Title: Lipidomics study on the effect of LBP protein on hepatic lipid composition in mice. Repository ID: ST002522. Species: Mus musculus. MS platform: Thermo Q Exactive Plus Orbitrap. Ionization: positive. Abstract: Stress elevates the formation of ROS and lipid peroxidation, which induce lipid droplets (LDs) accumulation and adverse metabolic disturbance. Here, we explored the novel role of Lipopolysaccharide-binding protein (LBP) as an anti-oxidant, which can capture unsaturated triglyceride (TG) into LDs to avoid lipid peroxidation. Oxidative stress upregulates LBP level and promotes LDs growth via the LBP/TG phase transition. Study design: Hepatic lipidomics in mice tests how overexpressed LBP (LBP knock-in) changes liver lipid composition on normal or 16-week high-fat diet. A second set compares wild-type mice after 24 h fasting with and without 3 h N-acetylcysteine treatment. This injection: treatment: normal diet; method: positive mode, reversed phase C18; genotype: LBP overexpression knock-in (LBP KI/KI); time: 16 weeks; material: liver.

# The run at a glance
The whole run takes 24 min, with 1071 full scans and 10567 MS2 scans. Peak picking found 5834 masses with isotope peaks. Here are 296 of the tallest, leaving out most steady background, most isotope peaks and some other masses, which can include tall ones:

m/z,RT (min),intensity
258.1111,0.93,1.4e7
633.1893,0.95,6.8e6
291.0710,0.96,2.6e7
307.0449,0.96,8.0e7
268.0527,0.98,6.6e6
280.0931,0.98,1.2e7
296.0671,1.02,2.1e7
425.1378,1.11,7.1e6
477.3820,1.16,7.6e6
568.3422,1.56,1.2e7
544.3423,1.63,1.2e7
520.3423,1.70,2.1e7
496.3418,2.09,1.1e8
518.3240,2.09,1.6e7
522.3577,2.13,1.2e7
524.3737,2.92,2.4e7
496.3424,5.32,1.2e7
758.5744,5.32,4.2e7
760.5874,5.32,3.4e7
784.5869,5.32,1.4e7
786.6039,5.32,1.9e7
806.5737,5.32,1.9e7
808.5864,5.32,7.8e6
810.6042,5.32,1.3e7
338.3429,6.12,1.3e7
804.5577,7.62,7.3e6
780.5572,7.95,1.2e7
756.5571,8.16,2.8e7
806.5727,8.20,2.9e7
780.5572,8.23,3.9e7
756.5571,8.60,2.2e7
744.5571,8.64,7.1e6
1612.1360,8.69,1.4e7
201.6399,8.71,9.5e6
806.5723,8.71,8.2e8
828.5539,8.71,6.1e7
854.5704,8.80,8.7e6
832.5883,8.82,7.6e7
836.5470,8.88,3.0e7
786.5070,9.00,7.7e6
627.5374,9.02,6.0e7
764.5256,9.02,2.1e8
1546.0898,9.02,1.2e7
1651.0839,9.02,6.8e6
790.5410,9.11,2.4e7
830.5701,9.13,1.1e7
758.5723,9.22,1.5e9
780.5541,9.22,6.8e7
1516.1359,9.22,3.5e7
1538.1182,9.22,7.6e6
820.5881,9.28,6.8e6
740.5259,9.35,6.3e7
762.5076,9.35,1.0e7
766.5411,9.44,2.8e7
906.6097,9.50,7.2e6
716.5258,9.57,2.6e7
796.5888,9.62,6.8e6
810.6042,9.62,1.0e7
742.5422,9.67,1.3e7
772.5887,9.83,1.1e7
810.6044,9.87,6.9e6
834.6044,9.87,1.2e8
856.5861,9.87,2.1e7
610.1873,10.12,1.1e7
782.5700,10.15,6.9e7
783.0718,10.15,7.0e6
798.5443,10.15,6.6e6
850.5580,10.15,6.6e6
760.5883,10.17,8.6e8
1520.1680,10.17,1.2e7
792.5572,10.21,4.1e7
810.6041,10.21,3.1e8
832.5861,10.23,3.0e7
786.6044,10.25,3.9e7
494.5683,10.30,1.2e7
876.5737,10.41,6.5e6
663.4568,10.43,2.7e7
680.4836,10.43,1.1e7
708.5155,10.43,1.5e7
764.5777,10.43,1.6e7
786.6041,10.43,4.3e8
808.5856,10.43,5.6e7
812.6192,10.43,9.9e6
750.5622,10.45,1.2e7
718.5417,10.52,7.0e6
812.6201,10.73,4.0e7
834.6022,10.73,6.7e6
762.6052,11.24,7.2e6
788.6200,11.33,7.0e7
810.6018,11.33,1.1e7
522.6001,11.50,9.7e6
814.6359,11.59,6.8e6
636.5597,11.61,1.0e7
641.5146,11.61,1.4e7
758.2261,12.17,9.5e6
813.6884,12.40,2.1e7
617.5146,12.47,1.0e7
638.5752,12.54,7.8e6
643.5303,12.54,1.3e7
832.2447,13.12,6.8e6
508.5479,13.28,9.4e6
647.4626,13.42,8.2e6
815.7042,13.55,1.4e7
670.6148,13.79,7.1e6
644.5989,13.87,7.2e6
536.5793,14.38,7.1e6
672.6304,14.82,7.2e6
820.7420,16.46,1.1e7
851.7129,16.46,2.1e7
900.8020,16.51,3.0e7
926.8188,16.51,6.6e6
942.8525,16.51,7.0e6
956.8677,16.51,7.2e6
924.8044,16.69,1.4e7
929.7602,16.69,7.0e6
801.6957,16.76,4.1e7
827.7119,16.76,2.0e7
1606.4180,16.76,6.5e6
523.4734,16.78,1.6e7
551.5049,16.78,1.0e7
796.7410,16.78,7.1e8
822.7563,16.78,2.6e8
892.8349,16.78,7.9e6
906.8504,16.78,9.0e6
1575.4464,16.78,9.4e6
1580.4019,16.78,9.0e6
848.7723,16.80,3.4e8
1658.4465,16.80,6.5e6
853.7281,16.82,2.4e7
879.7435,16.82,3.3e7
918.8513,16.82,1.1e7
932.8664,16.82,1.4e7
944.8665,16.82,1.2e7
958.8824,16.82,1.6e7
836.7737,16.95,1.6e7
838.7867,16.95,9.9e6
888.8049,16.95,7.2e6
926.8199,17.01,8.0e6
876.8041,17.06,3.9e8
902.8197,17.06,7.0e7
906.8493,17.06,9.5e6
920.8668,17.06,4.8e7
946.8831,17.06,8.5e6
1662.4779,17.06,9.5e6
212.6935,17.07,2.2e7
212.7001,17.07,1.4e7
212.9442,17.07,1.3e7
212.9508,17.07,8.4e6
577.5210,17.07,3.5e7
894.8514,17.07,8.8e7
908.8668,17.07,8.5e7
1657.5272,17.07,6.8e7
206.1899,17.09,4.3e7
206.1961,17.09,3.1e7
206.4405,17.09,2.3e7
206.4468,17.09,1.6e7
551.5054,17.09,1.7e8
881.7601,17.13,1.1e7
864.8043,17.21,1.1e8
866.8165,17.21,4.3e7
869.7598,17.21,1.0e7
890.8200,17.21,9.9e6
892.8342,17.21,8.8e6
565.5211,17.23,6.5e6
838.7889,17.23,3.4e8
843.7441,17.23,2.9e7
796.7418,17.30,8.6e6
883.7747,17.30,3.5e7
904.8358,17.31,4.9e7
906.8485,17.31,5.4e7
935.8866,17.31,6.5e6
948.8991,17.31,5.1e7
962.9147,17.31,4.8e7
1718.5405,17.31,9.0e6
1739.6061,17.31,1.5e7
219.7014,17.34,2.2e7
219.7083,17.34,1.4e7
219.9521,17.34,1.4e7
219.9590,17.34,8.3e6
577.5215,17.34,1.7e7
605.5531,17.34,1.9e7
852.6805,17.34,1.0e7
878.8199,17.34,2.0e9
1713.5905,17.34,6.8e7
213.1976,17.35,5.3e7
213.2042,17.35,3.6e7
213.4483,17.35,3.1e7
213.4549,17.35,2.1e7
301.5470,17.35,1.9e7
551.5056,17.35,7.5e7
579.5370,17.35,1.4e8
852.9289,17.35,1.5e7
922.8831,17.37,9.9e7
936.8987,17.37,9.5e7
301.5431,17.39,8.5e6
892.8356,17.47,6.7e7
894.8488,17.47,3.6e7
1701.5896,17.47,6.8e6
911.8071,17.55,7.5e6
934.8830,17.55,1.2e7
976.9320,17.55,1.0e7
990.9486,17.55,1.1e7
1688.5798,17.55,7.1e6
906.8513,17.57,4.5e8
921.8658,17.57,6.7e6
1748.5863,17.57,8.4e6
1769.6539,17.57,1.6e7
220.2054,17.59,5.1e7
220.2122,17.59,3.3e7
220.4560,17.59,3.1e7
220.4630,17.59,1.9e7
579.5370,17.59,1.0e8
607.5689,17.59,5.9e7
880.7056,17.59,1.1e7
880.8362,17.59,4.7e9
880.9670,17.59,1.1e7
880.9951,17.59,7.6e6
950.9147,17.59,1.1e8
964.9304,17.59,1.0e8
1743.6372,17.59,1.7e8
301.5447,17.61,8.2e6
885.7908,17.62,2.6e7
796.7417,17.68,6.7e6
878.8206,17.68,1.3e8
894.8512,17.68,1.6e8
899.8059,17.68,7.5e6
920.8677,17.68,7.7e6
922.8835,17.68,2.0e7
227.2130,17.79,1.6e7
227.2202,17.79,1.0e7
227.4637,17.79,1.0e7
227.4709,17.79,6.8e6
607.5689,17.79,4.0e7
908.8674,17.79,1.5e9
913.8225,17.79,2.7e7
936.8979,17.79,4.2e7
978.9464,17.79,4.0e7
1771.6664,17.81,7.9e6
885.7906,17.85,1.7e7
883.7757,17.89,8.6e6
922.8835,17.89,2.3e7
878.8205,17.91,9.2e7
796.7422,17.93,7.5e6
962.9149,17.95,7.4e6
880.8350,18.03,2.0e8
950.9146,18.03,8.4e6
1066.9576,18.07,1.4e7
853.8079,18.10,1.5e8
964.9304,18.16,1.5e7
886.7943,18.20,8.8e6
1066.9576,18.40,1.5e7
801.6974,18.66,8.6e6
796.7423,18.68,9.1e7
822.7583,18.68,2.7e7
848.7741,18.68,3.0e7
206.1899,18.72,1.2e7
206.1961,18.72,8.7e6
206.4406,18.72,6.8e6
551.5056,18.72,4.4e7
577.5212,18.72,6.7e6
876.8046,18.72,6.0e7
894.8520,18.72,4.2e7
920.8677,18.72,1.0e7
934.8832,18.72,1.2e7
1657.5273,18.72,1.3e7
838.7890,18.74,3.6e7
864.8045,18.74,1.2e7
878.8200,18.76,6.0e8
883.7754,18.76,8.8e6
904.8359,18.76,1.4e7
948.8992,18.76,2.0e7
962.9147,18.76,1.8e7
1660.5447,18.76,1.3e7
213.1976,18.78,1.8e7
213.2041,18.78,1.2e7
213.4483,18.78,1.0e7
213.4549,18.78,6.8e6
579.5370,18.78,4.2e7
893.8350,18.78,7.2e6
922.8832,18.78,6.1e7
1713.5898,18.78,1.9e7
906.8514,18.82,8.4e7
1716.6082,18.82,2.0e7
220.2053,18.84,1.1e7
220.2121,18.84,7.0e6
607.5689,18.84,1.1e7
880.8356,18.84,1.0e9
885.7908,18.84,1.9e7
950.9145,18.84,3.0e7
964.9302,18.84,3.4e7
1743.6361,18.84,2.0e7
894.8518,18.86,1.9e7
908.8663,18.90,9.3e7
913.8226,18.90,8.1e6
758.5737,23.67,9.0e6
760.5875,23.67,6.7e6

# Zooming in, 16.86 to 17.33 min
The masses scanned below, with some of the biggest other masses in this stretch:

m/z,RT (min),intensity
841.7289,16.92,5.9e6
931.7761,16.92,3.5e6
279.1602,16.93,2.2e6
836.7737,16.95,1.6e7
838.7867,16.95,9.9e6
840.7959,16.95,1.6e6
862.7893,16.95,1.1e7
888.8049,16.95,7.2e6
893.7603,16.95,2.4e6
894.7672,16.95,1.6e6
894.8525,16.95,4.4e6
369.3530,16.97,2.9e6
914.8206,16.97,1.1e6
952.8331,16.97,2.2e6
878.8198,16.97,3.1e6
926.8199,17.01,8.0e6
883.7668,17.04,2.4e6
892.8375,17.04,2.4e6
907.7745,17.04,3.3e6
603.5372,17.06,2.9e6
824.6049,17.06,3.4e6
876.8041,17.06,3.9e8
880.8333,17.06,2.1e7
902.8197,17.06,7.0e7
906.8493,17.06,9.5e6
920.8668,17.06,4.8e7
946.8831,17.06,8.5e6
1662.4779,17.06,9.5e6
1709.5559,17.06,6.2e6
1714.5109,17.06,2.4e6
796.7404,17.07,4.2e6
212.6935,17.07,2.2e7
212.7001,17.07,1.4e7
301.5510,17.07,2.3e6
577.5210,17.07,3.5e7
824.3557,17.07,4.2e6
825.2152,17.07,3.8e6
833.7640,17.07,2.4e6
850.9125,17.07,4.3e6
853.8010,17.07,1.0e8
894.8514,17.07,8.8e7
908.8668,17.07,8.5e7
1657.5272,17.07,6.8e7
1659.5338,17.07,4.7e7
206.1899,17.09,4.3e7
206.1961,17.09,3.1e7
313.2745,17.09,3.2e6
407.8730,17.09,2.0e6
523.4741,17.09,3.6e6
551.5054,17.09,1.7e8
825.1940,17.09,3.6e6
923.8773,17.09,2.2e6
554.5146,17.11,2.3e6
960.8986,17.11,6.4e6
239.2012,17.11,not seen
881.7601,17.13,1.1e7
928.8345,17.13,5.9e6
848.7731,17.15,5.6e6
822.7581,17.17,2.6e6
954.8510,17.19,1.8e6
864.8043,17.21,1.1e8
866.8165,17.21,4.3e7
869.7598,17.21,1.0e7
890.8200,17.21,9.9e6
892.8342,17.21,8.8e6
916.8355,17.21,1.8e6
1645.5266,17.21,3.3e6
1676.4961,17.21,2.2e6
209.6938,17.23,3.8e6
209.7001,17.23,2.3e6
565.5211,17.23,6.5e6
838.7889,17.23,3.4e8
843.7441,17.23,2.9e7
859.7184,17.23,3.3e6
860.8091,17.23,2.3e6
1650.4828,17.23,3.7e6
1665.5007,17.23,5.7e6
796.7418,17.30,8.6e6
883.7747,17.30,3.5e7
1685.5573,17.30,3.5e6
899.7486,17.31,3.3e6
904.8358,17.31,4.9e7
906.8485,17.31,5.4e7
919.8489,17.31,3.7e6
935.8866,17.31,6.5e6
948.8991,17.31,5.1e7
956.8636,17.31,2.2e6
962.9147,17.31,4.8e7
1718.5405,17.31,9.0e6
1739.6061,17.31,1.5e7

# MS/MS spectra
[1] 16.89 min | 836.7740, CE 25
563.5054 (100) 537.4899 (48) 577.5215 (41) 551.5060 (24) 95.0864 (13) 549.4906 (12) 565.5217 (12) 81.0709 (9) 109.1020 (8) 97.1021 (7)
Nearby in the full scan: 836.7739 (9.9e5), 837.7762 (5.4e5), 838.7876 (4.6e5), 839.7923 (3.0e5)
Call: Level 3: TG 49:1 | C52H98O6 | [M+NH4]+.

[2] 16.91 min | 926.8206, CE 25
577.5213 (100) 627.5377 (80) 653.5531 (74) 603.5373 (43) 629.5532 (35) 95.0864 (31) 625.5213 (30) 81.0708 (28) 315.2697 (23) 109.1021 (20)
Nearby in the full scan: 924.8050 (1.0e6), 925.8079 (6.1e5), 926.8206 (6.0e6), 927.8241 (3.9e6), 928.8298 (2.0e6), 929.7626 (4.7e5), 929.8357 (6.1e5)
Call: Lipid: TG 56:5 (C59H104O6, [M+NH4]+).

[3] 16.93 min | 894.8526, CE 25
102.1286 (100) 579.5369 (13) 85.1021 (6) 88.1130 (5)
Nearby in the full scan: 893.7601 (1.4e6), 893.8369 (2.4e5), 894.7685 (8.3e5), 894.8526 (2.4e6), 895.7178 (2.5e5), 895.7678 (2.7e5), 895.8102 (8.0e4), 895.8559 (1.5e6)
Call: Composition C56H112NO6+; not identified further. (p = 0.95) Class: Glycerolipids.

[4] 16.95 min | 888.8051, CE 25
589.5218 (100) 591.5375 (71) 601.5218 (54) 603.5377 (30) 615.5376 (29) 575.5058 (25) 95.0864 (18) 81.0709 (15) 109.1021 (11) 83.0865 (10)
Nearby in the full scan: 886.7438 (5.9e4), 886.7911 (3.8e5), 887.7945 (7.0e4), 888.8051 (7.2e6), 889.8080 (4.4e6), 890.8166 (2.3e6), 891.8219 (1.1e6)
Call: triacylglycerol; TG 53:3; C56H102O6; [M+NH4]+.

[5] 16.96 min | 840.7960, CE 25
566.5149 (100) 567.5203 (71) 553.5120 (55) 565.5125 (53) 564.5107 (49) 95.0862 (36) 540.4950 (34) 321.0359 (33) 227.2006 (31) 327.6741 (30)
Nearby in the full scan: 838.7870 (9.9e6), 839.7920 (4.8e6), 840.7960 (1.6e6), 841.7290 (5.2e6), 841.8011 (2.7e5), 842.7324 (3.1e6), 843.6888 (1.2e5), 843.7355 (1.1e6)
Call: Composition C52H104NO6+; not identified further. The selected precursor is its M+2 isotope peak.

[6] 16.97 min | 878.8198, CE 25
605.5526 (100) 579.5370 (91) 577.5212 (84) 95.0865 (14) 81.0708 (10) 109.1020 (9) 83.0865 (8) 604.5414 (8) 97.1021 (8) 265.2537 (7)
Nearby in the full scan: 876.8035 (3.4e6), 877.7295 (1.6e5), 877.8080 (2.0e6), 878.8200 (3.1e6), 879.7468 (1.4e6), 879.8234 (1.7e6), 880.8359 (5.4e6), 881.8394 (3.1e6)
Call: Level 3: TG 52:1 | C55H104O6 | [M+NH4]+.

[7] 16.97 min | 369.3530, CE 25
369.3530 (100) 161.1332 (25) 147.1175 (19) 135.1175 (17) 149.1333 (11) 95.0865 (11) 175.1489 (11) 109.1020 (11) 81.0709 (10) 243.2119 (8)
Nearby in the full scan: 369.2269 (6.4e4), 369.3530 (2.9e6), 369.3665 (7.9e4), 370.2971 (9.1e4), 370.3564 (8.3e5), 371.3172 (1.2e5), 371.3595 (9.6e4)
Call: Composition C27H45+; not identified further. (p = 1.00) Class: Steroids and steroid derivatives. May be an in-source fragment.

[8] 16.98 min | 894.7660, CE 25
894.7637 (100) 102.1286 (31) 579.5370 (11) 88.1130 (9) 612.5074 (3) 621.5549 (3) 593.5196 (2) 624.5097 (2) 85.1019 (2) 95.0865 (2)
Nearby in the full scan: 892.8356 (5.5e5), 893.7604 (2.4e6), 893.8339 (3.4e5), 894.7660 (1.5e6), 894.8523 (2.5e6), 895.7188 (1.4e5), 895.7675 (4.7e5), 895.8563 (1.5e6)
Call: Composition C56H102NaO6+; not identified further. The selected precursor is its M+1 isotope peak. The spectrum may be mixed.

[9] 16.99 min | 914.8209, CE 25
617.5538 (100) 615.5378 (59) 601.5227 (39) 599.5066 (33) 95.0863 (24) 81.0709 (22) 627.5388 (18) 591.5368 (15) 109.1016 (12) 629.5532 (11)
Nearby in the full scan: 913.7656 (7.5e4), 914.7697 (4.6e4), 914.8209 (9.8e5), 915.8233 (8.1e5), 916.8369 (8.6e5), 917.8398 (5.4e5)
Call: Level 3: TG 55:4 | C58H104O6 | [M+NH4]+.

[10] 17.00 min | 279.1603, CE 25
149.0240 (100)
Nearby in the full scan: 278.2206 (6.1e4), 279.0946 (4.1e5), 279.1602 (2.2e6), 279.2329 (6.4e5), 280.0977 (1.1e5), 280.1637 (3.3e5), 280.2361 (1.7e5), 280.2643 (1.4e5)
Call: Composition C16H23O4+; not identified further. (p = 1.00) Class: Benzene and substituted derivatives.

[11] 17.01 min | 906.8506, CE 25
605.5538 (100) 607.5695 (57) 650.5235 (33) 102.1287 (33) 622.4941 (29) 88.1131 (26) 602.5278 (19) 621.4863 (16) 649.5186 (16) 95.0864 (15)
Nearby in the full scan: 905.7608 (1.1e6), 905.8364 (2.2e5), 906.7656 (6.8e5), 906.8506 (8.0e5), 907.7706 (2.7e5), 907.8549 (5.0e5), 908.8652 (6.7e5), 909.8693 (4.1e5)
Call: Composition C57H112NO6+; not identified further. (p = 0.95) Class: Glycerolipids.

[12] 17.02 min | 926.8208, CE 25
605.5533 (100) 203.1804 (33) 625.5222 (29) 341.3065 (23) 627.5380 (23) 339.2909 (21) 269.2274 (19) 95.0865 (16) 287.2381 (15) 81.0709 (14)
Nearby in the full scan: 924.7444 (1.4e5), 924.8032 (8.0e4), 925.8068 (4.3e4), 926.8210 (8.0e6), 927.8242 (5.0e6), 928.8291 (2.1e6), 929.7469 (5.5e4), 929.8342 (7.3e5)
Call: [M+NH4]+ of TG 56:5, C59H104O6 (rule-based lipid annotation).

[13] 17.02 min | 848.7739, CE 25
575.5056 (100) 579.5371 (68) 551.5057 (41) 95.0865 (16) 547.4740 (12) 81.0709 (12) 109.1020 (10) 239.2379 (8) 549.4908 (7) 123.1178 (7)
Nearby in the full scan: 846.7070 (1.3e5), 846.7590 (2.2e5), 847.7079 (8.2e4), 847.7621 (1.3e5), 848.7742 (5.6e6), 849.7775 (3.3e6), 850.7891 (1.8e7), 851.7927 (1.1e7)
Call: [M+NH4]+ of TG 50:2, C53H98O6 (rule-based lipid annotation).

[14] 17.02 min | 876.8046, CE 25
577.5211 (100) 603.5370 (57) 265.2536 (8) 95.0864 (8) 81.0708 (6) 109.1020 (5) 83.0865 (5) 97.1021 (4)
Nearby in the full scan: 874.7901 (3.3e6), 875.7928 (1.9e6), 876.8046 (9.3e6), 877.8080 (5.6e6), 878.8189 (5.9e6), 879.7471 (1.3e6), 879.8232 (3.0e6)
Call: triacylglycerol; TG 52:2; C55H102O6; [M+NH4]+.

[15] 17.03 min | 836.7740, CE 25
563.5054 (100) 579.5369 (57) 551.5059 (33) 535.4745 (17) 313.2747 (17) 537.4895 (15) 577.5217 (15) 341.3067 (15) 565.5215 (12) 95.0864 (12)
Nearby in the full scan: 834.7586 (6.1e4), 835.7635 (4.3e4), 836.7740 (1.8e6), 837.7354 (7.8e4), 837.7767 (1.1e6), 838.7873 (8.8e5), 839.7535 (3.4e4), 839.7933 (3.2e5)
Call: Level 3: TG 49:1 | C52H98O6 | [M+NH4]+. Only the total of carbons and double bonds is known.

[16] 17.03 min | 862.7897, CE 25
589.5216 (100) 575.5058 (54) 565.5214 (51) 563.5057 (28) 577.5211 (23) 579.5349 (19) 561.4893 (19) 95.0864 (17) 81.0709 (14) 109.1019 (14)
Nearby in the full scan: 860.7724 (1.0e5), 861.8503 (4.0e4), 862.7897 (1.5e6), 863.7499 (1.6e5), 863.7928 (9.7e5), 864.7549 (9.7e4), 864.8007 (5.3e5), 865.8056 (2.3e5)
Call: Level 3: TG 51:2 | C54H100O6 | [M+NH4]+.

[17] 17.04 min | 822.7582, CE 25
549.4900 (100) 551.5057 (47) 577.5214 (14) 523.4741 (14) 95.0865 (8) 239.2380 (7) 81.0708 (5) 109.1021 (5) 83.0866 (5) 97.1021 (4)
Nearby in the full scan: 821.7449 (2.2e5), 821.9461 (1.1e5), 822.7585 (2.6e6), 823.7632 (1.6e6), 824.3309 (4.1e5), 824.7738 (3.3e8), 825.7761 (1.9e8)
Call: Level 3: TG 48:1 | C51H96O6 | [M+NH4]+.

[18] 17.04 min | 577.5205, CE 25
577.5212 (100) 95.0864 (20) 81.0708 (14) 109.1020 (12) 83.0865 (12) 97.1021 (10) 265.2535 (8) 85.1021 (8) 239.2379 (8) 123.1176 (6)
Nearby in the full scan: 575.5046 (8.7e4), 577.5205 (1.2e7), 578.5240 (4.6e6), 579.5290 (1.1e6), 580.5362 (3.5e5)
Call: Composition C37H69O4+; not identified further. (p = 1.00) Class: Glycerolipids.

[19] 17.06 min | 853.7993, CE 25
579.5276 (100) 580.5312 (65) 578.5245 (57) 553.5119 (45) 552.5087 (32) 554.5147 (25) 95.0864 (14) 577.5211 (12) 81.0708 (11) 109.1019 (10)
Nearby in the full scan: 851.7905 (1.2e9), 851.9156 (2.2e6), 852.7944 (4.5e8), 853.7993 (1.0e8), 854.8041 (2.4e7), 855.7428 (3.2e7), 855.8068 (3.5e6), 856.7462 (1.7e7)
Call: Composition C52H105N2O6+; not identified further. This ion alone may not settle the call. (p = 0.96)

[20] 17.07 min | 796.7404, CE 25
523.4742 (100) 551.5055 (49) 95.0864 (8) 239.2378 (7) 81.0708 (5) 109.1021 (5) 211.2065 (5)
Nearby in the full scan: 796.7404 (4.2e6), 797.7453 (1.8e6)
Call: [M+NH4]+ of TG 46:0, C49H94O6 (rule-based lipid annotation).

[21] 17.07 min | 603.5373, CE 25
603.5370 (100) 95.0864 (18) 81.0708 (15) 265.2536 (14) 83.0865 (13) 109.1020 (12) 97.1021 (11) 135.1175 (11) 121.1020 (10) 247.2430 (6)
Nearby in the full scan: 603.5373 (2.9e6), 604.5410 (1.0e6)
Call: Ion C39H71O4+, likely [M+H-H2O]+ of C39H72O5; structure open. (p = 0.94) Class: Glycerolipids.

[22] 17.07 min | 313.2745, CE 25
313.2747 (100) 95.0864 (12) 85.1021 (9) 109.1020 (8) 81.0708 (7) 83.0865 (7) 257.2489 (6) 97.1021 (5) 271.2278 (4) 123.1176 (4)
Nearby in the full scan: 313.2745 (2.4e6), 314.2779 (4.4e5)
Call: Composition C19H37O3+; not identified further. May be an in-source fragment. (p = 1.00)

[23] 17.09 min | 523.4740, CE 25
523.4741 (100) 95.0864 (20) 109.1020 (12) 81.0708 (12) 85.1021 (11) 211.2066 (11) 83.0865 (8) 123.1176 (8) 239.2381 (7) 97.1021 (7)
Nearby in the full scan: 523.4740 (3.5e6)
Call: Best ion formula, uncertain: C33H63O4+. (p = 0.66)

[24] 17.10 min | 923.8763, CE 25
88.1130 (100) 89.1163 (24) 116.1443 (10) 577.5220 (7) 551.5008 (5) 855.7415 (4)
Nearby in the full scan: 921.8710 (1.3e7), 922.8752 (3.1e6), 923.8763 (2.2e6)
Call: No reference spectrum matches. No formula scored well. Small ions: 116.1443 C7H18N+, 88.1130 C5H14N+.

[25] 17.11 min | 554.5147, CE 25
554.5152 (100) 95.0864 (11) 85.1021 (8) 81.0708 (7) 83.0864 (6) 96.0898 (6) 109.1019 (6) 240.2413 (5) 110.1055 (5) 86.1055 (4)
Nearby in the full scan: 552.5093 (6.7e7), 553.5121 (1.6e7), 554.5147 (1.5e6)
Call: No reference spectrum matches. Formula candidates: C34H68NO4+, score 0.33. Small ions: 109.1019 C8H13+, 95.0864 C7H11+, 85.1021 C6H13+, 83.0864 C6H11+, 81.0708 C6H9+.

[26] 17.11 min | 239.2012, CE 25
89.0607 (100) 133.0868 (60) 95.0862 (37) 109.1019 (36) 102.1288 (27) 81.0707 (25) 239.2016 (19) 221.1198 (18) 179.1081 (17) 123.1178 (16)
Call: Composition C15H27O2+; not identified further. (p = 0.90)

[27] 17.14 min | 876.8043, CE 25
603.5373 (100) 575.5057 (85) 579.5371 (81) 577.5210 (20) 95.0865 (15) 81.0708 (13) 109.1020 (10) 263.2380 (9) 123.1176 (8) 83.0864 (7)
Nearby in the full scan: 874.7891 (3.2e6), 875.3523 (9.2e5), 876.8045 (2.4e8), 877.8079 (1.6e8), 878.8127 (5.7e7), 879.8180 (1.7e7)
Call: Lipid: TG 52:2 (C55H102O6, [M+NH4]+). Sum composition; the individual chains are not resolved.

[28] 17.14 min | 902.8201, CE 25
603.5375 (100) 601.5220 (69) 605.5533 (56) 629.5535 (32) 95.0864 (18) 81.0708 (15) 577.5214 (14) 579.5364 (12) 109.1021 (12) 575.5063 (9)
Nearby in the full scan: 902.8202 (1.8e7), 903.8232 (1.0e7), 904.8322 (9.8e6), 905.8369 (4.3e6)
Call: triacylglycerol; TG 54:3; C57H104O6; [M+NH4]+.

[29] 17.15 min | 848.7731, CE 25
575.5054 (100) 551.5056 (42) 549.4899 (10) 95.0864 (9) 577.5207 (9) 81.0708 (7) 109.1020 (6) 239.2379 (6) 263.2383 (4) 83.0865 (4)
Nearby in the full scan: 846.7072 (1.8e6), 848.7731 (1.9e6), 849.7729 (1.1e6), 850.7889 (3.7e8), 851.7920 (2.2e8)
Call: triacylglycerol; TG 50:2; C53H98O6; [M+NH4]+.

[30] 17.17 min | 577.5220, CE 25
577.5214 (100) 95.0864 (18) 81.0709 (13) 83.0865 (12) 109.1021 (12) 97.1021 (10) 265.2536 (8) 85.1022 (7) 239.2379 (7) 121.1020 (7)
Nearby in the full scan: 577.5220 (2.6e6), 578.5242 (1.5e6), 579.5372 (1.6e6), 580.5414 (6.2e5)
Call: Composition C37H69O4+; not identified further. (p = 1.00) Class: Glycerolipids.

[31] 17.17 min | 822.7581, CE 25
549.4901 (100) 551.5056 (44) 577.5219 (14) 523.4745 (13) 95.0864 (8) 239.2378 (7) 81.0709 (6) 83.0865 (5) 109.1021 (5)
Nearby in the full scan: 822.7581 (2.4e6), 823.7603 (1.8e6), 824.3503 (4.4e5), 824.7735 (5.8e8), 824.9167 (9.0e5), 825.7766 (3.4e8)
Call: [M+NH4]+ of TG 48:1, C51H96O6 (rule-based lipid annotation).

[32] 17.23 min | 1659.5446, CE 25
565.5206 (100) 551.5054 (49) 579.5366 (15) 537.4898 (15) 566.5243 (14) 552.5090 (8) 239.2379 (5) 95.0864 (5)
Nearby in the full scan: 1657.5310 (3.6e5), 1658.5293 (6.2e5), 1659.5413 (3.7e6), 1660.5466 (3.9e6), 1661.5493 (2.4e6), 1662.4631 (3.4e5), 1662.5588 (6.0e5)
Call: Composition C104H204NO12+; not identified further. This ion alone may not settle the call. Some main peaks are unassigned, so the spectrum may be mixed.

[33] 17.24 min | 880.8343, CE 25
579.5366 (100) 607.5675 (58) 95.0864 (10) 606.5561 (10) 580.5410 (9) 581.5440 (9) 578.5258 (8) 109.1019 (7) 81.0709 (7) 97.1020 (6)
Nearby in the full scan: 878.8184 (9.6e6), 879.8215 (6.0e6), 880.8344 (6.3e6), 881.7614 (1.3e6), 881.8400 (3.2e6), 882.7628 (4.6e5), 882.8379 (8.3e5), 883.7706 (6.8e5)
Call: Level 3: TG 52:0 | C55H106O6 | [M+NH4]+.

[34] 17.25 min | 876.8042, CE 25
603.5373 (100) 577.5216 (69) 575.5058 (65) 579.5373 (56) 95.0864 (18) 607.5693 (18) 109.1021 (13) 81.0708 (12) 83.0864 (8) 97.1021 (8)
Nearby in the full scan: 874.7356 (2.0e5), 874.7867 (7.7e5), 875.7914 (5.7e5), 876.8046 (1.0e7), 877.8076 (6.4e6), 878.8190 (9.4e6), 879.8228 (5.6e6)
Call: triacylglycerol; TG 52:2; C55H102O6; [M+NH4]+.

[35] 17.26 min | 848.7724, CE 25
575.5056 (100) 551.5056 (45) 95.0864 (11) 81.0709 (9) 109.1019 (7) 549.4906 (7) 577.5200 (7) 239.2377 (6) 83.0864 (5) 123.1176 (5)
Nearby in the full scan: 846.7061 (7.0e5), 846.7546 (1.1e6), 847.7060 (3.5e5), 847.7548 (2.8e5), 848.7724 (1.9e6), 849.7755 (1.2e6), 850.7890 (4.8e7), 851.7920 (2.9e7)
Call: [M+NH4]+ of TG 50:2, C53H98O6 (rule-based lipid annotation).

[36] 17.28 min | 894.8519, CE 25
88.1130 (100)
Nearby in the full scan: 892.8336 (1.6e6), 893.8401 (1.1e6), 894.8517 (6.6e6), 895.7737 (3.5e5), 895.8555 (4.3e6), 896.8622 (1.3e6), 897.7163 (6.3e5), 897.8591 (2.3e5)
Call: Composition C56H112NO6+; not identified further. (p = 1.00) Class: Glycerolipids.

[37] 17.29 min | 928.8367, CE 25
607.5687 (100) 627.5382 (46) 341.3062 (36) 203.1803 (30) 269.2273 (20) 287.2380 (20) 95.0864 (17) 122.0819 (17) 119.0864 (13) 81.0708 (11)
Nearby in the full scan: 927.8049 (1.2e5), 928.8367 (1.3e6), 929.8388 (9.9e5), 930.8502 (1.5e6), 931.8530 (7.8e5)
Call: Best ion formula, uncertain: C59H110NO6+.

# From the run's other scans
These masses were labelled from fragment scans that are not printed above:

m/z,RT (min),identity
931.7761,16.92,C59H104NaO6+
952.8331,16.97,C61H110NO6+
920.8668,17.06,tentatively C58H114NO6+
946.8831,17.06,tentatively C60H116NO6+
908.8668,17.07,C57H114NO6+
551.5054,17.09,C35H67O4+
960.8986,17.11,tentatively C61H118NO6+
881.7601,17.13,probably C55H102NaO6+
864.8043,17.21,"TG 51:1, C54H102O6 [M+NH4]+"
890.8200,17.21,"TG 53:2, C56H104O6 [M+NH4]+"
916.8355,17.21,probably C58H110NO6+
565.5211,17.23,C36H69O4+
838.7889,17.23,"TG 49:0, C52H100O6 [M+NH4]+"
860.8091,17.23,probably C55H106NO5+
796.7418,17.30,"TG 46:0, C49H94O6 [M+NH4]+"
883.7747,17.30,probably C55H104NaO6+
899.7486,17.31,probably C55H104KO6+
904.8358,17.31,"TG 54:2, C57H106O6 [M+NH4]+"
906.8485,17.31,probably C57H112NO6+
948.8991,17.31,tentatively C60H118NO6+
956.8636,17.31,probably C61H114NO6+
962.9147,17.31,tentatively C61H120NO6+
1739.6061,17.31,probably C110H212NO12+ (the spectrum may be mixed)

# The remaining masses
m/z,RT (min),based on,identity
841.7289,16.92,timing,probably [M+Na]+ of the molecule that gives 836.7737 (TG 49:1)
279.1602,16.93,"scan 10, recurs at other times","C16H23O4+ (perhaps background, or a peak's tail)"
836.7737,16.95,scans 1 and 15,"TG 49:1, C52H98O6 [M+NH4]+"
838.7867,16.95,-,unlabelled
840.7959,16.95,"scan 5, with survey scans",probably an isotope peak of 838.7867
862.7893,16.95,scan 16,"TG 51:2, C54H100O6 [M+NH4]+"
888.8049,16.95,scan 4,"TG 53:3, C56H102O6 [M+NH4]+"
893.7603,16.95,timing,probably [M+Na]+ of the molecule that gives 888.8049 (TG 53:3)
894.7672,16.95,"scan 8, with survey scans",probably an isotope peak of 893.7603
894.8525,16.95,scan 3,C56H112NO6+
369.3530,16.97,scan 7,C27H45+
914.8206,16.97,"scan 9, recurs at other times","TG 55:4, C58H104O6 [M+NH4]+ (perhaps background, or a peak's tail)"
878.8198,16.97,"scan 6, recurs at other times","TG 52:1, C55H104O6 [M+NH4]+ (perhaps background, or a peak's tail)"
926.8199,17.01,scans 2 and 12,"TG 56:5, C59H104O6 [M+NH4]+"
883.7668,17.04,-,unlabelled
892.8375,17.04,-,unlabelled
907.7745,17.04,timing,probably [M+Na]+ of the molecule that gives 902.8197 (TG 54:3)
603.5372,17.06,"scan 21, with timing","C39H71O4+, probably an in-source fragment of the molecule that gives 902.8197 (TG 54:3)"
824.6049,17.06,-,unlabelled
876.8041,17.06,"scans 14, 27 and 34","TG 52:2, C55H102O6 [M+NH4]+"
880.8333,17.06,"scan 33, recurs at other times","TG 52:0, C55H106O6 [M+NH4]+ (perhaps background, or a peak's tail)"
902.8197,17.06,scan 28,"TG 54:3, C57H104O6 [M+NH4]+"
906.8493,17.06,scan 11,C57H112NO6+
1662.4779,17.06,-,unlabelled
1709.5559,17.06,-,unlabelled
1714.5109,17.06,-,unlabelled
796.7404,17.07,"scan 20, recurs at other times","TG 46:0, C49H94O6 [M+NH4]+ (perhaps background, or a peak's tail)"
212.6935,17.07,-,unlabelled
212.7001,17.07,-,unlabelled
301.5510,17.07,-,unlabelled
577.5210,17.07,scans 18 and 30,C37H69O4+
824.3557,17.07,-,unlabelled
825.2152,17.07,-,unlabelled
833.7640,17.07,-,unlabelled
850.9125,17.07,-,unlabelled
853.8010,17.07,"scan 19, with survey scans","probably an isotope peak of 850.7885, and not the ion that its scan alone suggests"
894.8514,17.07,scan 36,C56H112NO6+
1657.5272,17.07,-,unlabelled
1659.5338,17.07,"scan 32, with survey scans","probably an isotope peak of 1657.5272, and not the ion that its scan alone suggests"
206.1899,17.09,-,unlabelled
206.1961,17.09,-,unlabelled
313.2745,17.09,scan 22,C19H37O3+
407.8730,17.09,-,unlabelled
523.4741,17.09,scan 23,tentatively C33H63O4+
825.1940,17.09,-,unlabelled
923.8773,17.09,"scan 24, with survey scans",probably an isotope peak of 920.8668
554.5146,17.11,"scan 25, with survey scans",probably an isotope peak of 551.5054
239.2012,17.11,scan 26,"C15H27O2+ (not in the survey scan, so doubtful)"
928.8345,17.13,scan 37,tentatively C59H110NO6+
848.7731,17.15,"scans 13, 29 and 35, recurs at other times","TG 50:2, C53H98O6 [M+NH4]+ (perhaps background, or a peak's tail)"
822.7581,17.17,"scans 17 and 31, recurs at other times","TG 48:1, C51H96O6 [M+NH4]+ (perhaps background, or a peak's tail)"
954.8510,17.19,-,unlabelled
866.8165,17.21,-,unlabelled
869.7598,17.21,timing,probably [M+Na]+ of the molecule that gives 864.8043 (TG 51:1)
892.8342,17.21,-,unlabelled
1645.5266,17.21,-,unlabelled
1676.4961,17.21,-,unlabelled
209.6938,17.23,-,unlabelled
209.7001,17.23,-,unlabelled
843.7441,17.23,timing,probably [M+Na]+ of the molecule that gives 838.7889 (TG 49:0)
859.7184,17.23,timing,probably [M+K]+ of the molecule that gives 838.7889 (TG 49:0)
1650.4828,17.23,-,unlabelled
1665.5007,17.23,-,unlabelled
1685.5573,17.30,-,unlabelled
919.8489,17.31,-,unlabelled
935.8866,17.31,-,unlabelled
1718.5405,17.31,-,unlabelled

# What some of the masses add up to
- At 16.95 min, 2 masses probably come from one molecule, TG 49:1 (C52H98O6): 836.7737 [M+NH4]+ and 841.7289 [M+Na]+.
- At 16.95 min, 2 masses probably come from one molecule, TG 53:3 (C56H102O6): 888.8049 [M+NH4]+ and 893.7603 [M+Na]+.
- At 17.06 min, 3 masses probably come from one molecule, TG 54:3 (C57H104O6): 902.8197 [M+NH4]+, 907.7745 [M+Na]+ and 603.5372 fragment.
- At 17.21 min, 2 masses probably come from one molecule, TG 51:1 (C54H102O6): 864.8043 [M+NH4]+ and 869.7598 [M+Na]+.
- At 17.23 min, 3 masses probably come from one molecule, TG 49:0 (C52H100O6): 838.7889 [M+NH4]+, 843.7441 [M+Na]+ and 859.7184 [M+K]+.